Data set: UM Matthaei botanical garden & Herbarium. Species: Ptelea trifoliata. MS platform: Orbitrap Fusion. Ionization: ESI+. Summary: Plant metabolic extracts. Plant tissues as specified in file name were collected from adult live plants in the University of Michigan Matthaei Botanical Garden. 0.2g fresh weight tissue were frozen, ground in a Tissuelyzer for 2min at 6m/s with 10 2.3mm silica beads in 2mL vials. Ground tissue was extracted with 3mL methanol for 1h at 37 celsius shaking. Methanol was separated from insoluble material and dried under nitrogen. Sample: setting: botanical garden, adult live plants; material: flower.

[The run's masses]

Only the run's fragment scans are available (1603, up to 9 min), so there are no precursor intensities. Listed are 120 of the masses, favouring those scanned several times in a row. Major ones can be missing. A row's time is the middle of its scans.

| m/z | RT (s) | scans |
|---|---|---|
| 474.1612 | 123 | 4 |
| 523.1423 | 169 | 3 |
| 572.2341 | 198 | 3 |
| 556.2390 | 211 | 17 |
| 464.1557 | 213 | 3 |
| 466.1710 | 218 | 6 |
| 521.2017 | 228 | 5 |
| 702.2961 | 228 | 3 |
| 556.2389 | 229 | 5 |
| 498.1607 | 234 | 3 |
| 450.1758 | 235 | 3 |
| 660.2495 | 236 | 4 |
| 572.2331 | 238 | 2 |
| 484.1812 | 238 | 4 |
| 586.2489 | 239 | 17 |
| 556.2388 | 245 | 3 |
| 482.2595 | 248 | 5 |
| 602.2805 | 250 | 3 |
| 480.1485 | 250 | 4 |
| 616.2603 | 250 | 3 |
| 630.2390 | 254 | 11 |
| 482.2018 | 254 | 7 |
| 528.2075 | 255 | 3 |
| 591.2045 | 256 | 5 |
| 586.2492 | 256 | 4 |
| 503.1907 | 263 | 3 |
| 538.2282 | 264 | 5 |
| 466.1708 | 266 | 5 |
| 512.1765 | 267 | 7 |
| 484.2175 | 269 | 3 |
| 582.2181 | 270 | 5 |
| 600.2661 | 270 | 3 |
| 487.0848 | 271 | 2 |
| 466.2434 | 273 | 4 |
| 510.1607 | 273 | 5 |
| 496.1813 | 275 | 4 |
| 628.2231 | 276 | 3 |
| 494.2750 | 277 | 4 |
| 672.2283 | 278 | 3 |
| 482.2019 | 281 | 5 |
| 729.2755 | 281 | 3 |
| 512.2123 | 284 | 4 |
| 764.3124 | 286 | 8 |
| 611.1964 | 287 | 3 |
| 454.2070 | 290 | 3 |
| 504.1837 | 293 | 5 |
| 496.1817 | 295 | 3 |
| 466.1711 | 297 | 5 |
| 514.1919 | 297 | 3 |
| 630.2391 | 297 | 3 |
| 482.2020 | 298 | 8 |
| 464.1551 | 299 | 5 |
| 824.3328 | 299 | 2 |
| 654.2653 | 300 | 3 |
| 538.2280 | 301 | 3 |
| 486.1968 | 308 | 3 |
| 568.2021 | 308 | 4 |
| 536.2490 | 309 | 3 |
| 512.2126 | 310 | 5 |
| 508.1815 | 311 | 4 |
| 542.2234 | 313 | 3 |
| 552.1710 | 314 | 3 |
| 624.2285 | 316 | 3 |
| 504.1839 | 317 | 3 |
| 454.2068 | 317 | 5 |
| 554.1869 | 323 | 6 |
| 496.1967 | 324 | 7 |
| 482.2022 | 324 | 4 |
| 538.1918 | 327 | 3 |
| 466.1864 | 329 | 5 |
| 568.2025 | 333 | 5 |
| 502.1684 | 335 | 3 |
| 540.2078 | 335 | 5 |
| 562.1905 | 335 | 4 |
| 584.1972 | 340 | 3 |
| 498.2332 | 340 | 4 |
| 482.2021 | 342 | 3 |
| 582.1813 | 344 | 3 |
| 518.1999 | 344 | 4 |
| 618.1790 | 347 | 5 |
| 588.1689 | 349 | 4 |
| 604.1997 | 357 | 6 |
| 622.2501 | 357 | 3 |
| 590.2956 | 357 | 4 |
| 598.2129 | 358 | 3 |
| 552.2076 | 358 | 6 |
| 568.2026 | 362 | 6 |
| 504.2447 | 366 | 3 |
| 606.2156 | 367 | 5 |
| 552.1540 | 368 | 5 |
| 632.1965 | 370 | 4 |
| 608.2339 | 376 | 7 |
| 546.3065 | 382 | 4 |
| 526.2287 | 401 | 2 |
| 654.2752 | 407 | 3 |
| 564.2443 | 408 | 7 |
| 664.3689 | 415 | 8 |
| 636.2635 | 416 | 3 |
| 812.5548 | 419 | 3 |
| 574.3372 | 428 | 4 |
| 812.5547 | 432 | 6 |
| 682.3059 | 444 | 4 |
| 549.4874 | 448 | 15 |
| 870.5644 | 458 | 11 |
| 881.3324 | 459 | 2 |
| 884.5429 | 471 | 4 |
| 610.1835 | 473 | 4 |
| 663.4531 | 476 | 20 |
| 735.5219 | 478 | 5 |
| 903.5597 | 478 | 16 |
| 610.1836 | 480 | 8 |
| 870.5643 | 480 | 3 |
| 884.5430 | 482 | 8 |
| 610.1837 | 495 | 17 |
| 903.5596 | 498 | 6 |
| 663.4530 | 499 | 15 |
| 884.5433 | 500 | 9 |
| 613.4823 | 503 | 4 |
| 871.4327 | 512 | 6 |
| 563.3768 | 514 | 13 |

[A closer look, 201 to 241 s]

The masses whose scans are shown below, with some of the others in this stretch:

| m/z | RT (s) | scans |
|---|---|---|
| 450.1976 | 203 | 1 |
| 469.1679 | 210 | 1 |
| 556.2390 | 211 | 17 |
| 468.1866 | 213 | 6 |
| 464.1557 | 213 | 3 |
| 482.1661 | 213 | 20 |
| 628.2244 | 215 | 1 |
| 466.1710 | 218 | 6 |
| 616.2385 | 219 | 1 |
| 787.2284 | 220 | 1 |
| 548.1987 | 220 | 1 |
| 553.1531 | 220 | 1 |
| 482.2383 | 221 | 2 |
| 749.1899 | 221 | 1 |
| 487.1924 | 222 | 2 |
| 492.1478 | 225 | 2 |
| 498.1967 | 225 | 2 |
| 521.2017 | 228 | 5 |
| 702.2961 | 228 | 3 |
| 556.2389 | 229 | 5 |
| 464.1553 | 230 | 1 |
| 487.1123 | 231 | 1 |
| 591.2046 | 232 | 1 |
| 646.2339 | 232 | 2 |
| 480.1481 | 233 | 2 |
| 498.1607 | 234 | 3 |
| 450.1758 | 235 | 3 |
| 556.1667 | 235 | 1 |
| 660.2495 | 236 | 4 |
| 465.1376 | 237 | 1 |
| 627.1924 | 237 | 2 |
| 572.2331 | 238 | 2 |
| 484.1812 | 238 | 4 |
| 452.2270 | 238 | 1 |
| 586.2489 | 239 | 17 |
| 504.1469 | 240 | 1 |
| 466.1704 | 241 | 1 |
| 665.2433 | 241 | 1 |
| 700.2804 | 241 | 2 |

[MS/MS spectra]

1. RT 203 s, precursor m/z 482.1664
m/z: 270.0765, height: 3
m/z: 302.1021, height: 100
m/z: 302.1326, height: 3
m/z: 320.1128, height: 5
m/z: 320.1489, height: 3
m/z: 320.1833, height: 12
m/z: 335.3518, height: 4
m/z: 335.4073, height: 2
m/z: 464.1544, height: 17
C22H28NO11+; most likely C22H27NO11 as [M+H]+. No structure assigned. Confidence 0.88.
Peak assignments:
  464.1544 C22H26NO10+
  320.1128 C16H18NO6+
  302.1021 C16H16NO5+

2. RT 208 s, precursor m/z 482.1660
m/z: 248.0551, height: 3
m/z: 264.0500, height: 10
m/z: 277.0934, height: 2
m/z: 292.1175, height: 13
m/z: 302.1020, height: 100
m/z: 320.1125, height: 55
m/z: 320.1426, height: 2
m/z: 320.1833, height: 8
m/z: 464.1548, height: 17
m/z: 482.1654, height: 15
C22H28NO11+; most likely C22H27NO11 as [M+H]+. No structure assigned. Confidence 0.88.
Peak assignments:
  482.1654 C22H28NO11+ precursor
  464.1548 C22H26NO10+
  320.1125 C16H18NO6+
  302.1020 C16H16NO5+
  292.1175 C15H18NO5+
  264.0500 C12H10NO6+

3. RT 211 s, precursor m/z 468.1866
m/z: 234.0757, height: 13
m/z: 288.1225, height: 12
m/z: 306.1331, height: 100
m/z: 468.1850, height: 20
Composition C22H30NO10+; not identified further. Confidence 0.98. Likely class: Quinolines and derivatives.
Peak assignments:
  468.1850 C22H30NO10+ precursor
  306.1331 C16H20NO5+
  288.1225 C16H18NO4+
  234.0757 C12H12NO4+

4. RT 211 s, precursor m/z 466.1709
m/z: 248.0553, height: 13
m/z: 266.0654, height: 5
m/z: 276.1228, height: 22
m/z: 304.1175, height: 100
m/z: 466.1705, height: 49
C22H28NO10+; most likely C22H27NO10 as [M+H]+. No structure assigned. Confidence 0.86.
Peak assignments:
  466.1705 C22H28NO10+ precursor
  304.1175 C16H18NO5+
  276.1228 C15H18NO4+
  266.0654 C12H12NO6+
  248.0553 C12H10NO5+

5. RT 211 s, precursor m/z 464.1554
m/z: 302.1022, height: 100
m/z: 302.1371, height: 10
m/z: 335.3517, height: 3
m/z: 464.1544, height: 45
Tentative composition C22H26NO10+. Confidence 0.71.
Peak assignments:
  464.1544 C22H26NO10+ precursor
  302.1371 C14H22O7+•
  302.1022 C16H16NO5+

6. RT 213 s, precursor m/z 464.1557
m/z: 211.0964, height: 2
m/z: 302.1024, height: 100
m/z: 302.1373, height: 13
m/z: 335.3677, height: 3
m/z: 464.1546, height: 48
C22H26NO10+; most likely C22H25NO10 as [M+H]+. No structure assigned. Confidence 0.70.
Peak assignments:
  464.1546 C22H26NO10+ precursor
  302.1373 C17H20NO4+
  302.1024 C16H16NO5+

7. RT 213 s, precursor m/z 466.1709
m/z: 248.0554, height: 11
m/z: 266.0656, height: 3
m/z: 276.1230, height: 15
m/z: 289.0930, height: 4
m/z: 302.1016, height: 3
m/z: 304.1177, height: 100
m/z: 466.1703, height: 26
C22H28NO10+; most likely C22H27NO10 as [M+H]+. No structure assigned. Confidence 0.86.
Peak assignments:
  466.1703 C22H28NO10+ precursor
  304.1177 C16H18NO5+
  289.0930 C12H17O8+
  276.1230 C15H18NO4+
  248.0554 C12H10NO5+

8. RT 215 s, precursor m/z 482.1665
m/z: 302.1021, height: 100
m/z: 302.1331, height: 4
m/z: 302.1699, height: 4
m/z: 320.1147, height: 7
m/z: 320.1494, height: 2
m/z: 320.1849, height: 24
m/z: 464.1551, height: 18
C22H28NO11+; most likely C22H27NO11 as [M+H]+. No structure assigned. Confidence 0.89.
Peak assignments:
  464.1551 C22H26NO10+
  320.1849 C18H26NO4+
  302.1021 C16H16NO5+

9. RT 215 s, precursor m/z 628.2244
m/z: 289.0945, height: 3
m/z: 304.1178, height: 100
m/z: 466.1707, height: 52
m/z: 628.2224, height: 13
C28H38NO15+; most likely C28H37NO15 as [M+H]+. No structure assigned. Confidence 0.93.
Peak assignments:
  628.2224 C28H38NO15+ precursor
  466.1707 C22H28NO10+
  304.1178 C16H18NO5+

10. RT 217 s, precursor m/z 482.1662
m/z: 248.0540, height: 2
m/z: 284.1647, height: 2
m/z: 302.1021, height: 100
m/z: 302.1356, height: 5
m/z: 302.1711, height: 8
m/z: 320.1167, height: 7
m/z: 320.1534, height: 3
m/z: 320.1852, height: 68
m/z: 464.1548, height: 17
C22H28NO11+; most likely C22H27NO11 as [M+H]+. No structure assigned. Confidence 0.88.
Peak assignments:
  464.1548 C22H26NO10+
  320.1852 C18H26NO4+
  302.1021 C16H16NO5+

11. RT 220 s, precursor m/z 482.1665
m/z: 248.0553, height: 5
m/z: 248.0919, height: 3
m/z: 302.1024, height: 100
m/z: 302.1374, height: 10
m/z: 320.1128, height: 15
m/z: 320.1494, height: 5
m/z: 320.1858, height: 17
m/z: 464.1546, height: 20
C22H28NO11+; most likely C22H27NO11 as [M+H]+. No structure assigned. Confidence 0.89.
Peak assignments:
  464.1546 C22H26NO10+
  320.1858 C18H26NO4+
  320.1494 C17H22NO5+
  320.1128 C16H18NO6+
  302.1374 C17H20NO4+
  302.1024 C16H16NO5+
  248.0553 C12H10NO5+

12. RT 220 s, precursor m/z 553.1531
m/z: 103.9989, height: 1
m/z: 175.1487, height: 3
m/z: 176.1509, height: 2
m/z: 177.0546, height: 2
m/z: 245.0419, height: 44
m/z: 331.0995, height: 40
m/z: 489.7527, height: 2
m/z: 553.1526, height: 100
C23H30NaO14+; most likely C23H30O14 as [M+Na]+. No structure assigned. Confidence 0.99.
Peak assignments:
  553.1526 C23H30NaO14+ precursor
  331.0995 C12H20NaO9+
  245.0419 C11H10NaO5+
  177.0546 C10H9O3+
  175.1487 C13H19+
Structure candidates for C23H30O14 [M+Na]+, most likely first:
  COc1cc2ccc(=O)oc2c(OC2OC(COC3OC(C)C(O)C(O)C3O)C(O)C(O)C2O)c1OC (13%)
  2-methylchromone glycoside 1, COc1c(OC2OC(COC3OC(C)C(O)C(O)C3O)C(O)C(O)C2O)cc2oc(C)cc(=O)c2c1O (5%)
  COc1cc2ccc(=O)oc2c(OC)c1OC1OC(COC2OC(C)C(O)C(O)C2O)C(O)C(O)C1O (in silico) (3%)
  none of these (79%)

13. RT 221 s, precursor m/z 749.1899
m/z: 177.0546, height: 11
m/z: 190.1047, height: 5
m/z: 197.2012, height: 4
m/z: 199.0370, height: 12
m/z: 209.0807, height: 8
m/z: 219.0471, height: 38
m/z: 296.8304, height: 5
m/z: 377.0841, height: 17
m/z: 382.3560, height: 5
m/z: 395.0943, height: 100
C32H38NaO19+; most likely C32H38O19 as [M+Na]+. No structure assigned. Confidence 0.95.
Peak assignments:
  395.0943 C16H20NaO10+
  377.0841 C16H18NaO9+
  219.0471 C6H12NaO7+
  209.0807 C11H13O4+
  199.0370 C10H8NaO3+
  177.0546 C10H9O3+

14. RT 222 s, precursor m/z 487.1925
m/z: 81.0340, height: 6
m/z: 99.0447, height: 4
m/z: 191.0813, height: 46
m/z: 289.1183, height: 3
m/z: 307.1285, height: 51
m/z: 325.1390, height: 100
Composition C21H31N2O11+; not identified further. Confidence 0.94.
Peak assignments:
  325.1390 C15H21N2O6+
  307.1285 C15H19N2O5+
  191.0813 C10H11N2O2+
  81.0340 C5H5O+

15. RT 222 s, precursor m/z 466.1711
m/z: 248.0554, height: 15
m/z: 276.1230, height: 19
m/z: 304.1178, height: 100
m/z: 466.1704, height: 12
C22H28NO10+; most likely C22H27NO10 as [M+H]+. No structure assigned. Confidence 0.86.
Peak assignments:
  466.1704 C22H28NO10+ precursor
  304.1178 C16H18NO5+
  276.1230 C15H18NO4+
  248.0554 C12H10NO5+

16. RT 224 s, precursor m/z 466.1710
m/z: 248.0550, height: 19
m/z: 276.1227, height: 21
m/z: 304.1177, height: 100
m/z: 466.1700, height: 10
C22H28NO10+; most likely C22H27NO10 as [M+H]+. No structure assigned. Confidence 0.86.
Peak assignments:
  466.1700 C22H28NO10+ precursor
  304.1177 C16H18NO5+
  276.1227 C15H18NO4+
  248.0550 C12H10NO5+

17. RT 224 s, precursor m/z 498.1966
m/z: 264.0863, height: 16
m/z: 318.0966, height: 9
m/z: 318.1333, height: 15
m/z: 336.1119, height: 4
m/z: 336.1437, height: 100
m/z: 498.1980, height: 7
C23H32NO11+; most likely C23H31NO11 as [M+H]+. No structure assigned. Confidence 0.85.
Peak assignments:
  498.1980 C23H32NO11+ precursor
  336.1437 C17H22NO6+
  318.1333 C17H20NO5+
  318.0966 C16H16NO6+
  264.0863 C13H14NO5+

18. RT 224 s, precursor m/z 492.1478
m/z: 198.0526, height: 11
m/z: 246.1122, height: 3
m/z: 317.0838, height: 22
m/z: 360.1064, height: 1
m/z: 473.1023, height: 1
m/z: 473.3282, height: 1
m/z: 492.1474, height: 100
Tentative composition C21H27NNaO11+. Confidence 0.85. Likely class: Indoles and derivatives.
Peak assignments:
  492.1474 C21H27NNaO11+ precursor
  360.1064 C16H19NNaO7+
  317.0838 C11H18NaO9+
  246.1122 C14H16NO3+
  198.0526 C10H9NNaO2+
Structure candidates for C21H27NO11 [M+Na]+, most likely first:
  O=C(Cc1c[nH]c2ccccc12)OC1C(O)C(O)C(OC2OCC(O)C(O)C2O)C(O)C1O (16%)
  O=C(Cc1c[nH]c2ccccc12)OC1OC(CO)C(O)C(OC2OCC(O)C(O)C2O)C1O (in silico) (7%)
  O=C(Cc1c[nH]c2ccccc12)OC1C(O)C(O)C(O)C(O)C1OC1OCC(O)C(O)C1O (5%)
  none of these (72%)

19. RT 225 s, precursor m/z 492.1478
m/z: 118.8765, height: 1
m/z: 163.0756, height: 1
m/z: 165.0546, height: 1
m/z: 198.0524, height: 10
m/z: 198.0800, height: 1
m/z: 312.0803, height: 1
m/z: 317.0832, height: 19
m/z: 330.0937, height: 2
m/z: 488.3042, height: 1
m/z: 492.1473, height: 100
Composition C21H27NNaO11+; not identified further. Another ion of the same compound would help confirm this. Confidence 0.91.
Peak assignments:
  492.1473 C21H27NNaO11+ precursor
  330.0937 C15H17NNaO6+
  317.0832 C11H18NaO9+
  198.0524 C10H9NNaO2+
  165.0546 C9H9O3+
  163.0756 C10H11O2+

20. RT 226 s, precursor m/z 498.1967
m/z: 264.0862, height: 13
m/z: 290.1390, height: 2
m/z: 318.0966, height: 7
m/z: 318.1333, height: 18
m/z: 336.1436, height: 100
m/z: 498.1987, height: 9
C23H32NO11+; most likely C23H31NO11 as [M+H]+. No structure assigned. Confidence 0.85.
Peak assignments:
  498.1987 C23H32NO11+ precursor
  336.1436 C17H22NO6+
  318.1333 C17H20NO5+
  318.0966 C16H16NO6+
  264.0862 C13H14NO5+

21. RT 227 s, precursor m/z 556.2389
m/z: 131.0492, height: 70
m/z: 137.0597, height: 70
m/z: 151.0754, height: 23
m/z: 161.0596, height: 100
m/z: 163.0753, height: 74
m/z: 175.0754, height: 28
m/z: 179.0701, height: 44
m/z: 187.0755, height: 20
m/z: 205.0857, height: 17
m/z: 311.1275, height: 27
Tentatively COc1cc(C(OC2OC(CO)C(O)C(O)C2O)C(CO)Oc2ccc(C=CCO)cc2OC)ccc1O or a related isomer (C26H34O12, [M+NH4]+). Confidence 0.53.
Peak assignments:
  205.0857 C12H13O3+
  187.0755 C12H11O2+
  179.0701 C10H11O3+
  175.0754 C11H11O2+
  163.0753 C10H11O2+
  161.0596 C10H9O2+
  151.0754 C9H11O2+
  137.0597 C8H9O2+
  131.0492 C9H7O+

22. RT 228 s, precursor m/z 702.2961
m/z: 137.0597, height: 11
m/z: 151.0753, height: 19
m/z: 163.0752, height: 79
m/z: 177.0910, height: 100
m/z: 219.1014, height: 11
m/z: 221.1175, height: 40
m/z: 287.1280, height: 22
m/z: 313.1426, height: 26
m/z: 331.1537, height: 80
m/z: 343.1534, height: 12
C32H48NO16+; most likely C32H44O16 as [M+NH4]+. No structure assigned. Confidence 0.98. Likely class: 2-arylbenzofuran flavonoids.
Peak assignments:
  343.1534 C20H23O5+
  331.1537 C19H23O5+
  313.1426 C19H21O4+
  287.1280 C17H19O4+
  221.1175 C13H17O3+
  219.1014 C13H15O3+
  177.0910 C11H13O2+
  163.0752 C10H11O2+
  151.0753 C9H11O2+
  137.0597 C8H9O2+

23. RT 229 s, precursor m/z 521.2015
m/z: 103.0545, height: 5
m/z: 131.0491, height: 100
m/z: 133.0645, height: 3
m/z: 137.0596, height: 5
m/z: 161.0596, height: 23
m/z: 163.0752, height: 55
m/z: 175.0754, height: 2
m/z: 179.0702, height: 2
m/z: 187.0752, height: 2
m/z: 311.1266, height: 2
Comes out with scan 21, and the two masses fit one molecule, C26H34O12, as [M+NH4]+ there and [M+H-H2O]+ here. So this ion is probably C26H33O11+.
Peak assignments:
  163.0752 C10H11O2+
  161.0596 C10H9O2+
  137.0596 C8H9O2+
  131.0491 C9H7O+
  103.0545 C8H7+

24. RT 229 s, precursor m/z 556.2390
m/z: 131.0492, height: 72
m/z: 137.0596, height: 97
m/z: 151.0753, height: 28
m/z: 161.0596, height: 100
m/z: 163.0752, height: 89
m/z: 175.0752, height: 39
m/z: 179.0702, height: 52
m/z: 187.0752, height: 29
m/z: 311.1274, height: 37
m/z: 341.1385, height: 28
Tentatively COc1cc(C(OC2OC(CO)C(O)C(O)C2O)C(CO)Oc2ccc(C=CCO)cc2OC)ccc1O or a related isomer (C26H34O12, [M+NH4]+). Confidence 0.53.
Peak assignments:
  187.0752 C12H11O2+
  179.0702 C10H11O3+
  175.0752 C11H11O2+
  163.0752 C10H11O2+
  161.0596 C10H9O2+
  151.0753 C9H11O2+
  137.0596 C8H9O2+
  131.0492 C9H7O+

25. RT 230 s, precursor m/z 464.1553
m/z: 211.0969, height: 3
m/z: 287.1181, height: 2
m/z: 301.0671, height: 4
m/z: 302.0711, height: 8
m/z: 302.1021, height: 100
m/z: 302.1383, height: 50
Tentative composition C22H26NO10+. Confidence 0.71.
Peak assignments:
  302.1383 C17H20NO4+
  302.1021 C16H16NO5+

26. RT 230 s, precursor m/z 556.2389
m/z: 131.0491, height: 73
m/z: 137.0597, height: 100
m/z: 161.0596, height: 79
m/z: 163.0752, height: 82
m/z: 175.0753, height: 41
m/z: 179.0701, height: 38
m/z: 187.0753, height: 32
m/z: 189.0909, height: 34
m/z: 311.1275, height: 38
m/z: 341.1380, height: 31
Tentatively COc1cc(C(OC2OC(CO)C(O)C(O)C2O)C(CO)Oc2ccc(C=CCO)cc2OC)ccc1O or a related isomer (C26H34O12, [M+NH4]+). Confidence 0.53.
Peak assignments:
  189.0909 C12H13O2+
  187.0753 C12H11O2+
  179.0701 C10H11O3+
  175.0753 C11H11O2+
  163.0752 C10H11O2+
  161.0596 C10H9O2+
  137.0597 C8H9O2+
  131.0491 C9H7O+

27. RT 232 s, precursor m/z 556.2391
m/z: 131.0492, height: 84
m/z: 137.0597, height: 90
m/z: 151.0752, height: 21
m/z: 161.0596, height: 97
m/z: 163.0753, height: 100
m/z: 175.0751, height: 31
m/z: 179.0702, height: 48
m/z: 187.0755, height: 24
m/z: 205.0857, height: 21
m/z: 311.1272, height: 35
Tentatively COc1cc(C(OC2OC(CO)C(O)C(O)C2O)C(CO)Oc2ccc(C=CCO)cc2OC)ccc1O or a related isomer (C26H34O12, [M+NH4]+). Confidence 0.53.
Peak assignments:
  205.0857 C12H13O3+
  187.0755 C12H11O2+
  179.0702 C10H11O3+
  175.0751 C11H11O2+
  163.0753 C10H11O2+
  161.0596 C10H9O2+
  151.0752 C9H11O2+
  137.0597 C8H9O2+
  131.0492 C9H7O+

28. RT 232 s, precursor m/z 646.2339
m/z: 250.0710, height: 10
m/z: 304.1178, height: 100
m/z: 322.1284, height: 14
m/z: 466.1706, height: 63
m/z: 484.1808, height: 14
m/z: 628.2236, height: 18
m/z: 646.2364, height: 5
Composition C28H40NO16+; not identified further. Confidence 0.98. Likely class: Quinolines and derivatives.
Peak assignments:
  646.2364 C28H40NO16+ precursor
  628.2236 C28H38NO15+
  484.1808 C22H30NO11+
  466.1706 C22H28NO10+
  322.1284 C16H20NO6+
  304.1178 C16H18NO5+
  250.0710 C12H12NO5+

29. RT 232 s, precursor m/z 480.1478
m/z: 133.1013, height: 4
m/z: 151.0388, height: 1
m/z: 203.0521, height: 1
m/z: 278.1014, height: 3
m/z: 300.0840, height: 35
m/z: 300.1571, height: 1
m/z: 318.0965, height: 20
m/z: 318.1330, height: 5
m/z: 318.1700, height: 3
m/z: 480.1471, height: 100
Losses from the precursor: C6H10O5 to 318.0965, C6H12O6 to 300.0840. Ranked ion formulas (unconfirmed): C26H26NO6S+ 0.69; C20H27NNaO11+ 0.10. If right, neutral C26H25NO6S, [M+H]+. Under C26H26NO6S+: fragment formulas: 318.1330 C17H20NO5+, 318.0965 C16H16NO6+, 300.0840 C20H14NS+, 278.1014 C14H16NO5+, 203.0521 C12H11OS+, 133.1013 C10H13+.

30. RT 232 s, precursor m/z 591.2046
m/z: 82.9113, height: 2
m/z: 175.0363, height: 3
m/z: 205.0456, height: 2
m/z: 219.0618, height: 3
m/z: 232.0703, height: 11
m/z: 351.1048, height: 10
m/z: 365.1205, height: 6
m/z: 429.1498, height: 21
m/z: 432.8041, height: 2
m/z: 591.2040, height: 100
Tentatively Citrusin B, COc1cc(C(O)C(CO)Oc2c(OC)cc(C=CCO)cc2OC)ccc1OC1OC(CO)C(O)C(O)C1O or a related isomer (C27H36O13, [M+Na]+). Confidence 0.58. Likely class: Lignan glycosides.
Peak assignments:
  591.2040 C27H36NaO13+ precursor
  429.1498 C21H26NaO8+
  365.1205 C16H22NaO8+
  351.1048 C15H20NaO8+
  232.0703 C11H13NaO4+•
  219.0618 C10H12NaO4+
  175.0363 C8H8NaO3+

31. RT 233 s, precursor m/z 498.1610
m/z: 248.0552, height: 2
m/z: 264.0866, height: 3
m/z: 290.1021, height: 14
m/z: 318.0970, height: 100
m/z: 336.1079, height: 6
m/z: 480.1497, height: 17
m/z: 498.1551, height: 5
C22H28NO12+; most likely C22H27NO12 as [M+H]+. No structure assigned. Confidence 0.73.
Peak assignments:
  498.1551 C22H28NO12+ precursor
  480.1497 C22H26NO11+
  336.1079 C16H18NO7+
  318.0970 C16H16NO6+
  290.1021 C15H16NO5+

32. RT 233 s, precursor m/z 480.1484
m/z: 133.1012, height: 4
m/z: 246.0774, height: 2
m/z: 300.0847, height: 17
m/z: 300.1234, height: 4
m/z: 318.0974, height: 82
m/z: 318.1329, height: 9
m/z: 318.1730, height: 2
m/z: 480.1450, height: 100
Losses from the precursor: C6H10O5 to 318.0974, C6H12O6 to 300.0847.

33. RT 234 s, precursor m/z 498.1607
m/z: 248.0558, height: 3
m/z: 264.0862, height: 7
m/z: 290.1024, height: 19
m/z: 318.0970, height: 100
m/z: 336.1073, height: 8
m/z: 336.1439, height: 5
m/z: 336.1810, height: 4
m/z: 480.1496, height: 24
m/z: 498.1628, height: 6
C22H28NO12+; most likely C22H27NO12 as [M+H]+. No structure assigned. Confidence 0.72.
Peak assignments:
  498.1628 C22H28NO12+ precursor
  480.1496 C22H26NO11+
  336.1439 C17H22NO6+
  336.1073 C16H18NO7+
  318.0970 C16H16NO6+
  290.1024 C15H16NO5+
  264.0862 C13H14NO5+

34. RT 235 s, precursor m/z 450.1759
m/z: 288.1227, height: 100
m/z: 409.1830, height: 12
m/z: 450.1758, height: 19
Tentative composition C22H28NO9+. Confidence 0.83.
Peak assignments:
  450.1758 C22H28NO9+ precursor
  288.1227 C16H18NO4+

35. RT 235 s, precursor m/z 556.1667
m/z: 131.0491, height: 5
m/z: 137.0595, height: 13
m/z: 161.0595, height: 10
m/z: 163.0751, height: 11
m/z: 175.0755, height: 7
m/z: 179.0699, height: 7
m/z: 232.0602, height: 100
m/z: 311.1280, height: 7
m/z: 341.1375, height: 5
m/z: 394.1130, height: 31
Level 4: C24H30NO14+.
Peak assignments:
  394.1130 C18H20NO9+
  341.1375 C20H21O5+
  311.1280 C19H19O4+
  232.0602 C12H10NO4+
  179.0699 C10H11O3+
  175.0755 C11H11O2+
  163.0751 C10H11O2+
  161.0595 C10H9O2+
  137.0595 C8H9O2+
  131.0491 C9H7O+

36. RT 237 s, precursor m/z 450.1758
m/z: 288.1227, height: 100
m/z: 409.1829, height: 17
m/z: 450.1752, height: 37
Tentative composition C22H28NO9+. Confidence 0.83.
Peak assignments:
  450.1752 C22H28NO9+ precursor
  288.1227 C16H18NO4+

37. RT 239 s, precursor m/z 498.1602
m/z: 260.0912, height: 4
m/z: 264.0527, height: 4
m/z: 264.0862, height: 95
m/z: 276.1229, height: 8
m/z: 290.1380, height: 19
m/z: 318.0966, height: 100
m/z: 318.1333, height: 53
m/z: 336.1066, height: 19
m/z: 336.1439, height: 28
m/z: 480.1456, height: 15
C22H28NO12+; most likely C22H27NO12 as [M+H]+. No structure assigned. Confidence 0.71.
Peak assignments:
  336.1439 C17H22NO6+
  336.1066 C16H18NO7+
  318.1333 C17H20NO5+
  318.0966 C16H16NO6+
  290.1380 C16H20NO4+
  276.1229 C15H18NO4+
  264.0862 C13H14NO5+

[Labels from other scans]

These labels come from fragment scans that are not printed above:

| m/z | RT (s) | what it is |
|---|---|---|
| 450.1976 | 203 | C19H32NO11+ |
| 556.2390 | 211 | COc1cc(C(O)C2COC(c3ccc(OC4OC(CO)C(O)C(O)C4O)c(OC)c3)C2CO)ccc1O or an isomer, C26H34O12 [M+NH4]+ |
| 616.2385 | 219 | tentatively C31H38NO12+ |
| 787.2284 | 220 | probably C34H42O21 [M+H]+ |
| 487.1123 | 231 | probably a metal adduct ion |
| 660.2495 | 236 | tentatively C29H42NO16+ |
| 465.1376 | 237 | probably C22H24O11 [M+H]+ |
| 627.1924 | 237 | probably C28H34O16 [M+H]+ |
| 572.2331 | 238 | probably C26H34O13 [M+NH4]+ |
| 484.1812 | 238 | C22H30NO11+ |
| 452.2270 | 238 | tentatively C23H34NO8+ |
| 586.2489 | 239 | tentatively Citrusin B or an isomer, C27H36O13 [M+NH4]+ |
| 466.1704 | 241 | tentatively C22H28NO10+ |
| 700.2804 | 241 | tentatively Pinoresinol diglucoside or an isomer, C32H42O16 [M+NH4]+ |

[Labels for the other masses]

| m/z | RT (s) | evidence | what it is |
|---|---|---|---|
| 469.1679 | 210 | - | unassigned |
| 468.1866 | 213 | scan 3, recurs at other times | C22H30NO10+ (perhaps background, or a peak's tail) |
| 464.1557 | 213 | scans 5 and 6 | probably C22H25NO10 [M+H]+ |
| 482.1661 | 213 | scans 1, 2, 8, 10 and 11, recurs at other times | probably C22H27NO11 [M+H]+ (perhaps background, or a peak's tail) |
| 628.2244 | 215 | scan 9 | probably C28H37NO15 [M+H]+ |
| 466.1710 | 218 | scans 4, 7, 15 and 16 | probably C22H27NO10 [M+H]+ |
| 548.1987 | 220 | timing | probably [M+NH4]+ of the molecule that gives 553.1531 (C23H30O14) |
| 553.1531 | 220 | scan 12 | probably C23H30O14 [M+Na]+ |
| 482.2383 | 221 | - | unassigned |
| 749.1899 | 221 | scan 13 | probably C32H38O19 [M+Na]+ |
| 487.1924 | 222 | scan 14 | C21H31N2O11+ |
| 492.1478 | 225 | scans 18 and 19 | tentatively C21H27NNaO11+ |
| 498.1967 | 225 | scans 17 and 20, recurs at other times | probably C23H31NO11 [M+H]+ (perhaps background, or a peak's tail) |
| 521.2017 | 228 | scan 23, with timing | probably [M+H-H2O]+ of the molecule that gives 556.2389 (C26H34O12) |
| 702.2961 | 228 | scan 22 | probably C32H44O16 [M+NH4]+ |
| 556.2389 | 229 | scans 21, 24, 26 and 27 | tentatively COc1cc(C(OC2OC(CO)C(O)C(O)C2O)C(CO)Oc2ccc(C=CCO)cc2OC)ccc1O or an isomer, C26H34O12 [M+NH4]+ |
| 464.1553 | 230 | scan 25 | tentatively C22H26NO10+ |
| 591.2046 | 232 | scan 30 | tentatively Citrusin B or an isomer, C27H36O13 [M+Na]+ |
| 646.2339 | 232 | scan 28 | C28H40NO16+ |
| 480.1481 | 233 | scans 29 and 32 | unassigned |
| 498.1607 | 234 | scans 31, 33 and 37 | probably C22H27NO12 [M+H]+ |
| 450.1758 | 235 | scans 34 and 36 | tentatively C22H28NO9+ |
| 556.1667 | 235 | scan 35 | C24H30NO14+ |
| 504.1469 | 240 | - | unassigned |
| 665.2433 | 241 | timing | probably [M+H-H2O]+ of the molecule that gives 700.2804 (tentatively Pinoresinol diglucoside or an isomer) |

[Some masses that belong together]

- At 220 s, 2 masses probably come from one molecule, C23H30O14: 553.1531 [M+Na]+ and 548.1987 [M+NH4]+.
- At 229 s, 2 masses probably come from one molecule, tentatively COc1cc(C(OC2OC(CO)C(O)C(O)C2O)C(CO)Oc2ccc(C=CCO)cc2OC)ccc1O or an isomer (C26H34O12): 556.2389 [M+NH4]+ and 521.2017 [M+H-H2O]+.
- At 241 s, 2 masses probably come from one molecule, tentatively Pinoresinol diglucoside or an isomer (C32H42O16): 700.2804 [M+NH4]+ and 665.2433 [M+H-H2O]+.